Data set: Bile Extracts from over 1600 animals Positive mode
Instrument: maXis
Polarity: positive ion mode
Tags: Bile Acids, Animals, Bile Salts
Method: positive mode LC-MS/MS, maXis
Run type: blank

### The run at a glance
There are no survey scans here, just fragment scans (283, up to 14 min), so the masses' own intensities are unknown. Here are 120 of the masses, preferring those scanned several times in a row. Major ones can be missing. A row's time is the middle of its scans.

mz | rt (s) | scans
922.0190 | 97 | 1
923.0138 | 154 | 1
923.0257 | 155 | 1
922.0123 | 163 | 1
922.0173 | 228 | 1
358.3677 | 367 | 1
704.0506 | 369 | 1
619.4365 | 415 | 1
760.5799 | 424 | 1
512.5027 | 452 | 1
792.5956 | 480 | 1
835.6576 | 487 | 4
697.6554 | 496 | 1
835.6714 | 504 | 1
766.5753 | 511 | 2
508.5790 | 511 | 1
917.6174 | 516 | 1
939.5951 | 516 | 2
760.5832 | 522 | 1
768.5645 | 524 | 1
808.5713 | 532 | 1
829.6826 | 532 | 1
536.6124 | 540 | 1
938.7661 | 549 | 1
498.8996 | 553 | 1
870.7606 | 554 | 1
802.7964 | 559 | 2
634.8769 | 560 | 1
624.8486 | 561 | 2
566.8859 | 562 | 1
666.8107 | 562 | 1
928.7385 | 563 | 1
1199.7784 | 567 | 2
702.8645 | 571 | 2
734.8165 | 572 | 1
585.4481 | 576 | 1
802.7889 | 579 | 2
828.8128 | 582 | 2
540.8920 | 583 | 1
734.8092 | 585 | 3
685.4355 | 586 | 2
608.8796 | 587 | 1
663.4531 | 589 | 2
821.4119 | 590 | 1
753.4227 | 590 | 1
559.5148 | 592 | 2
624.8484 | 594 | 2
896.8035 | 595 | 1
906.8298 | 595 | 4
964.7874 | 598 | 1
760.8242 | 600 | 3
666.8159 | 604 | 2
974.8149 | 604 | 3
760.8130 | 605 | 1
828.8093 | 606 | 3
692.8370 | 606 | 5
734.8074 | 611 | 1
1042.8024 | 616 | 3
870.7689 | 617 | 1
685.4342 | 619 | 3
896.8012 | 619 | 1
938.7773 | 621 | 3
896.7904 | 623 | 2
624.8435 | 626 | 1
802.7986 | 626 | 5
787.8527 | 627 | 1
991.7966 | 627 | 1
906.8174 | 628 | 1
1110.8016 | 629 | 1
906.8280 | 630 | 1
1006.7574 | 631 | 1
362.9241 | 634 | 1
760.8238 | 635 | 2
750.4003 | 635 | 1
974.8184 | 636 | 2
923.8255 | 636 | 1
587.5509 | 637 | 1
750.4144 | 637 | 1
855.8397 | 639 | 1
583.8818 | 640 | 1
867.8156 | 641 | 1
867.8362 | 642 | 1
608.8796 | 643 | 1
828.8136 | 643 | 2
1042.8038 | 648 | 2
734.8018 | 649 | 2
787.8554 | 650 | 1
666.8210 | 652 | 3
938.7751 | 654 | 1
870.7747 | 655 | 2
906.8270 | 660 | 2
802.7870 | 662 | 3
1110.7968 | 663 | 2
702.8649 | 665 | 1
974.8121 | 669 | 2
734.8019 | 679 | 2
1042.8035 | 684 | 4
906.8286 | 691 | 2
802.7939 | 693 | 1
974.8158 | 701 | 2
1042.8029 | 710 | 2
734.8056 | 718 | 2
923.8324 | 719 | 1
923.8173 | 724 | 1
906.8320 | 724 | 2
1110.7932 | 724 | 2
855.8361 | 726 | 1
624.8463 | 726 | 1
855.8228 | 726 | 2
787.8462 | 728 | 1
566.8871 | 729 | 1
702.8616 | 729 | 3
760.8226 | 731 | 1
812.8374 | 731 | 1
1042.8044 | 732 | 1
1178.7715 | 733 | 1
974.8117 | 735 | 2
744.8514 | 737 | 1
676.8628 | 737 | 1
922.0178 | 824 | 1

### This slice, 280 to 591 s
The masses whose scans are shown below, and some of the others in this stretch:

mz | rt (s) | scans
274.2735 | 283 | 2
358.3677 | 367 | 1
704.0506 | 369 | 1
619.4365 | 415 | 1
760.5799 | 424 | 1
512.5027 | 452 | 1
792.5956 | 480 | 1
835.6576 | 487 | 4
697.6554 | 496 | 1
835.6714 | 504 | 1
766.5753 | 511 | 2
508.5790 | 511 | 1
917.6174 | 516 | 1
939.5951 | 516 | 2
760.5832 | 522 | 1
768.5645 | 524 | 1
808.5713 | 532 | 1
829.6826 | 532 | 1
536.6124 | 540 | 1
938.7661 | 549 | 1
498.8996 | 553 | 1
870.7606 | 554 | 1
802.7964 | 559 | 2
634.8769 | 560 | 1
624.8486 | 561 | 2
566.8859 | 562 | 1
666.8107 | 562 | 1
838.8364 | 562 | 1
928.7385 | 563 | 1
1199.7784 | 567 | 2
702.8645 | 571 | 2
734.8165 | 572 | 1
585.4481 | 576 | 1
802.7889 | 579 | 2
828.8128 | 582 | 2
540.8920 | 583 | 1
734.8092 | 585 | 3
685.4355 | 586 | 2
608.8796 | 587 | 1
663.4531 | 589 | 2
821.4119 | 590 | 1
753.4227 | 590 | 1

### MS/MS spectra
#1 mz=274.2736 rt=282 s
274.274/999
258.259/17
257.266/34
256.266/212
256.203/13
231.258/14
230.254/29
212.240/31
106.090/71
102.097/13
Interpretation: Ion formula probably C16H36NO2+. This scan alone may not settle the call.
Peak assignments: 256.266 = C16H34NO+ (loss of H2O) | 274.274 = precursor
Chance of each structure for C16H32O2 [M+NH4]+: Palmitic acid, CCCCCCCCCCCCCCCC(=O)O 0.18 | none of these 0.82

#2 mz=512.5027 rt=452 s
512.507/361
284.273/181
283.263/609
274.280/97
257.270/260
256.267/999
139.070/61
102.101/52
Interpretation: The ion is C32H66NO3+. This scan alone may not settle the call.

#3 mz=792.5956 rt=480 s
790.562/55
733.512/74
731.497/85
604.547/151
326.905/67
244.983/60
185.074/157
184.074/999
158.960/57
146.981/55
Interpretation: Tentatively the lipid PC O-38:6 (C46H82NO7P, [M+H]+). This scan alone may not settle the call.
Peak assignments: 244.983 = C8H6O7P+ | 733.512 = C43H74O7P+ (loss of C3H9N)

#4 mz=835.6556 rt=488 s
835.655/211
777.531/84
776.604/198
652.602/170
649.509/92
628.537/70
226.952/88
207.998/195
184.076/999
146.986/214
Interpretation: The ion is C47H93N2NaO6P+. This scan alone may not settle the call.
Peak assignments: 184.076 = C12H10NO+ | 835.655 = precursor

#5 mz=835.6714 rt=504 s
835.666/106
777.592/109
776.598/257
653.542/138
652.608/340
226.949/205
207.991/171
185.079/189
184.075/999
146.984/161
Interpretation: Ion formula probably C47H93N2NaO6P+. This scan alone may not settle the call.
Peak assignments: 146.984 = C4H4O4P+ | 184.075 = C12H10NO+ | 776.598 = C44H84NNaO6P+ (loss of C3H9N) | 777.592 = C43H83N2NaO6P+ (loss of C4H10) | 835.666 = precursor

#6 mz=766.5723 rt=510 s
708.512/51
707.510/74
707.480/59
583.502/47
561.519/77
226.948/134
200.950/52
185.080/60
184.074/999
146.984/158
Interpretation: Ion formula probably C44H81NO7P+.
Peak assignments: 146.984 = C4H4O4P+

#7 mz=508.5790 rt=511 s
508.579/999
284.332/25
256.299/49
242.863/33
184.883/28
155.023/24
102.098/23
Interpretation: Ion formula probably C35H74N+.

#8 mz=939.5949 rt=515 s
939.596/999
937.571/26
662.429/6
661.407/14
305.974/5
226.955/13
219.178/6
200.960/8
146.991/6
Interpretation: Ion formula probably C51H88O13P+. This scan alone may not settle the call.

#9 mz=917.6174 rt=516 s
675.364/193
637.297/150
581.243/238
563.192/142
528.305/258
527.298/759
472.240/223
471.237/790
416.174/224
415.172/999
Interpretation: Tentatively CC(C)(C)c1cc(CCC(=O)OCC(CO)(COC(=O)CCc2cc(C(C)(C)C)c(O)c(C(C)(C)C)c2)COC(=O)CCc2cc(C(C)(C)C)c(O)c(C(C)(C)C)c2)cc(C(C)(C)C)c1O (C56H84O10, [M+H]+). This scan alone may not settle the call.
Peak assignments: 471.237 = C27H35O7+ | 527.298 = C31H43O7+ | 581.243 = C32H37O10+ | 637.297 = C36H45O10+
Chance of each structure for C56H84O10 [M+H]+: CC(C)(C)c1cc(CCC(=O)OCC(CO)(COC(=O)CCc2cc(C(C)(C)C)c(O)c(C(C)(C)C)c2)COC(=O)CCc2cc(C(C)(C)C)c(O)c(C(C)(C)C)c2)cc(C(C)(C)C)c1O 0.68 | none of these 0.32

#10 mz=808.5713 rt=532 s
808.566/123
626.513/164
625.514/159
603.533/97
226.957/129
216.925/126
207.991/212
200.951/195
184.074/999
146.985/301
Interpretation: Ion formula probably C42H83NO11P+.
Peak assignments: 146.985 = C4H4O4P+ | 603.533 = C39H71O4+ | 808.566 = precursor
Chance of each structure for C42H82NO11P [M+H]+: CCCCCCCCCCCCCCCC(=O)OCC(COP(=O)([O-])OCC[N+](C)(C)C)OC(=O)CCCCCCCC1OOC(CCCCCCCC)O1 0.44 | none of these 0.56

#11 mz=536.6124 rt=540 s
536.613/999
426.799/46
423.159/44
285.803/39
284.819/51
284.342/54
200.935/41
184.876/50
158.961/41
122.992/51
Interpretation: Ion formula probably C37H78N+. This scan alone may not settle the call.

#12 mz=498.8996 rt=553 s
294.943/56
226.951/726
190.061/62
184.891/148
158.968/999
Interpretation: Reads as salt cluster ion. This scan alone may not settle the call.

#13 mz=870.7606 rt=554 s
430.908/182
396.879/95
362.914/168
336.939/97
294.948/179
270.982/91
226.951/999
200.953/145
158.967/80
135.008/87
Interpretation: Ion formula probably C55H100NO6+. Another ion of the same compound would help confirm this. Much of the strong signal is not assigned to this ion.

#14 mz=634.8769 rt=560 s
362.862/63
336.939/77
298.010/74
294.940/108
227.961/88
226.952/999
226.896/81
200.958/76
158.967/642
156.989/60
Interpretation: Reads as salt cluster ion.

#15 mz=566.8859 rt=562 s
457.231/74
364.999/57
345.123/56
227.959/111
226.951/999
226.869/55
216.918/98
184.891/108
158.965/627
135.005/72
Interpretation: Reads as salt cluster ion.

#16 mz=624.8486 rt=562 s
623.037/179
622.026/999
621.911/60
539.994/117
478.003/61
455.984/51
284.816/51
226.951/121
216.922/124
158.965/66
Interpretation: Reads as inorganic or metal-containing ion. This scan alone may not settle the call.

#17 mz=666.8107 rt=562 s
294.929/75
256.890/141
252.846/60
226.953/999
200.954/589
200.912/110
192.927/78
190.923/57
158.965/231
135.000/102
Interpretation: Reads as inorganic or metal-containing ion.

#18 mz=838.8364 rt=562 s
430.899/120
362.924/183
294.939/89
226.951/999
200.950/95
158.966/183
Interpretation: Reads as salt cluster ion.

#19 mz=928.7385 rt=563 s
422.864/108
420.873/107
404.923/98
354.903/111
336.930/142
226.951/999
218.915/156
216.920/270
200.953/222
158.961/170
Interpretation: Ion formula probably C60H98NO6+. Much of the strong signal is not assigned to this ion.

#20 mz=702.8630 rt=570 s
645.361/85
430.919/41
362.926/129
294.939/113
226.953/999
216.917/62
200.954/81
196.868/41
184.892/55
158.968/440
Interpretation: Reads as salt cluster ion. This scan alone may not settle the call.

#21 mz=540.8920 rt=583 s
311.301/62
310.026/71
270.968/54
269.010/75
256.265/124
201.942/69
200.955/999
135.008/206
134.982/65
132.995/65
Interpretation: Reads as inorganic or metal-containing ion. This scan alone may not settle the call.

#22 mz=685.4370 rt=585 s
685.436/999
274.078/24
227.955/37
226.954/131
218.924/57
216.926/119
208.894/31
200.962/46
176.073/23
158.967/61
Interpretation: The ion is C42H63NaO4P+. Another ion of the same compound would help confirm this.

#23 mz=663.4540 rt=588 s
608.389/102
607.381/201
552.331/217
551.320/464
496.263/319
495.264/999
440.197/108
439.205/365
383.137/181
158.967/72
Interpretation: [M+H]+ of C42H63O4P, probably Tris(2,4-di-tert-butylphenyl)phosphate, CC(C)(C)c1ccc(OP(=O)(Oc2ccc(C(C)(C)C)cc2C(C)(C)C)Oc2ccc(C(C)(C)C)cc2C(C)(C)C)c(C(C)(C)C)c1.
Peak assignments: 383.137 = C22H24O4P+ | 439.205 = C26H32O4P+ | 495.264 = C30H40O4P+ (loss of C12H24)
Chance of each structure for C42H63O4P [M+H]+: Tris(2,4-di-tert-butylphenyl)phosphate, CC(C)(C)c1ccc(OP(=O)(Oc2ccc(C(C)(C)C)cc2C(C)(C)C)Oc2ccc(C(C)(C)C)cc2C(C)(C)C)c(C(C)(C)C)c1 0.83 | none of these 0.17

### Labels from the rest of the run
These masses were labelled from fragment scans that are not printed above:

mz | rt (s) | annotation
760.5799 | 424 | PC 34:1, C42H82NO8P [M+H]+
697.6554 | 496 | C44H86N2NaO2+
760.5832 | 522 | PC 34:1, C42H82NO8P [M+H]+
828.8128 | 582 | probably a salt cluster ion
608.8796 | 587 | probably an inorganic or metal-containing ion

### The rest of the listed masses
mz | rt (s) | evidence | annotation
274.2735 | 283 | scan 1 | tentatively C16H36NO2+
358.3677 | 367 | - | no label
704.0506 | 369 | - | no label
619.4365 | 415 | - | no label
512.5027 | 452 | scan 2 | probably C32H66NO3+
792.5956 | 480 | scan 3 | tentatively PC O-38:6, C46H82NO7P [M+H]+
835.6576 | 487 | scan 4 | probably C47H93N2NaO6P+
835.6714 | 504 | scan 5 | tentatively C47H93N2NaO6P+
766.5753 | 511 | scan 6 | tentatively C44H81NO7P+
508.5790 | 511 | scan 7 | tentatively C35H74N+
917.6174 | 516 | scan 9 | tentatively CC(C)(C)c1cc(CCC(=O)OCC(CO)(COC(=O)CCc2cc(C(C)(C)C)c(O)c(C(C)(C)C)c2)COC(=O)CCc2cc(C(C)(C)C)c(O)c(C(C)(C)C)c2)cc(C(C)(C)C)c1O, C56H84O10 [M+H]+, usually a lab contaminant
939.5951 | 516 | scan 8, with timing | tentatively C51H88O13P+, though it may just be [M+Na]+ of the molecule that gives 917.6174 (C56H84O10), usually a lab contaminant
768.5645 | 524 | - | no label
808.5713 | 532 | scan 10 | tentatively C42H83NO11P+
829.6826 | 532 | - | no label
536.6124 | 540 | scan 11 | tentatively C37H78N+
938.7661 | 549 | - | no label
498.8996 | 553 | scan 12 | probably a salt cluster ion
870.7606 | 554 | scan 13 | tentatively C55H100NO6+ (the spectrum may be mixed)
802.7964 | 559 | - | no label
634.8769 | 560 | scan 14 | probably a salt cluster ion
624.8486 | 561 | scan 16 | probably an inorganic or metal-containing ion
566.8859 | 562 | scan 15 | probably a salt cluster ion
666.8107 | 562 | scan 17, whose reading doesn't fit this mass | no label
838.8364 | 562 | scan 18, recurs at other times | probably a salt cluster ion (perhaps background, or a peak's tail)
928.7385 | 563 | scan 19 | tentatively C60H98NO6+ (the spectrum may be mixed)
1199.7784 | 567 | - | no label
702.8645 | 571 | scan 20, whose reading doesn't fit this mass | no label
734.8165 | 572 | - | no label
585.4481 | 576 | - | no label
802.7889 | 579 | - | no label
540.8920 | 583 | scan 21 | probably an inorganic or metal-containing ion
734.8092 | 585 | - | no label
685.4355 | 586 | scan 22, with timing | probably [M+Na]+ of the molecule that gives 663.4531 (likely Tris(2,4-di-tert-butylphenyl)phosphate), usually a lab contaminant
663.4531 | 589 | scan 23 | likely Tris(2,4-di-tert-butylphenyl)phosphate, C42H63O4P [M+H]+, usually a lab contaminant
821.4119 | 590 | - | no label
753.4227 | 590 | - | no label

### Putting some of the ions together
- At 589 s, 2 masses probably come from one molecule, likely Tris(2,4-di-tert-butylphenyl)phosphate (C42H63O4P), usually a lab contaminant: 663.4531 [M+H]+ and 685.4355 [M+Na]+.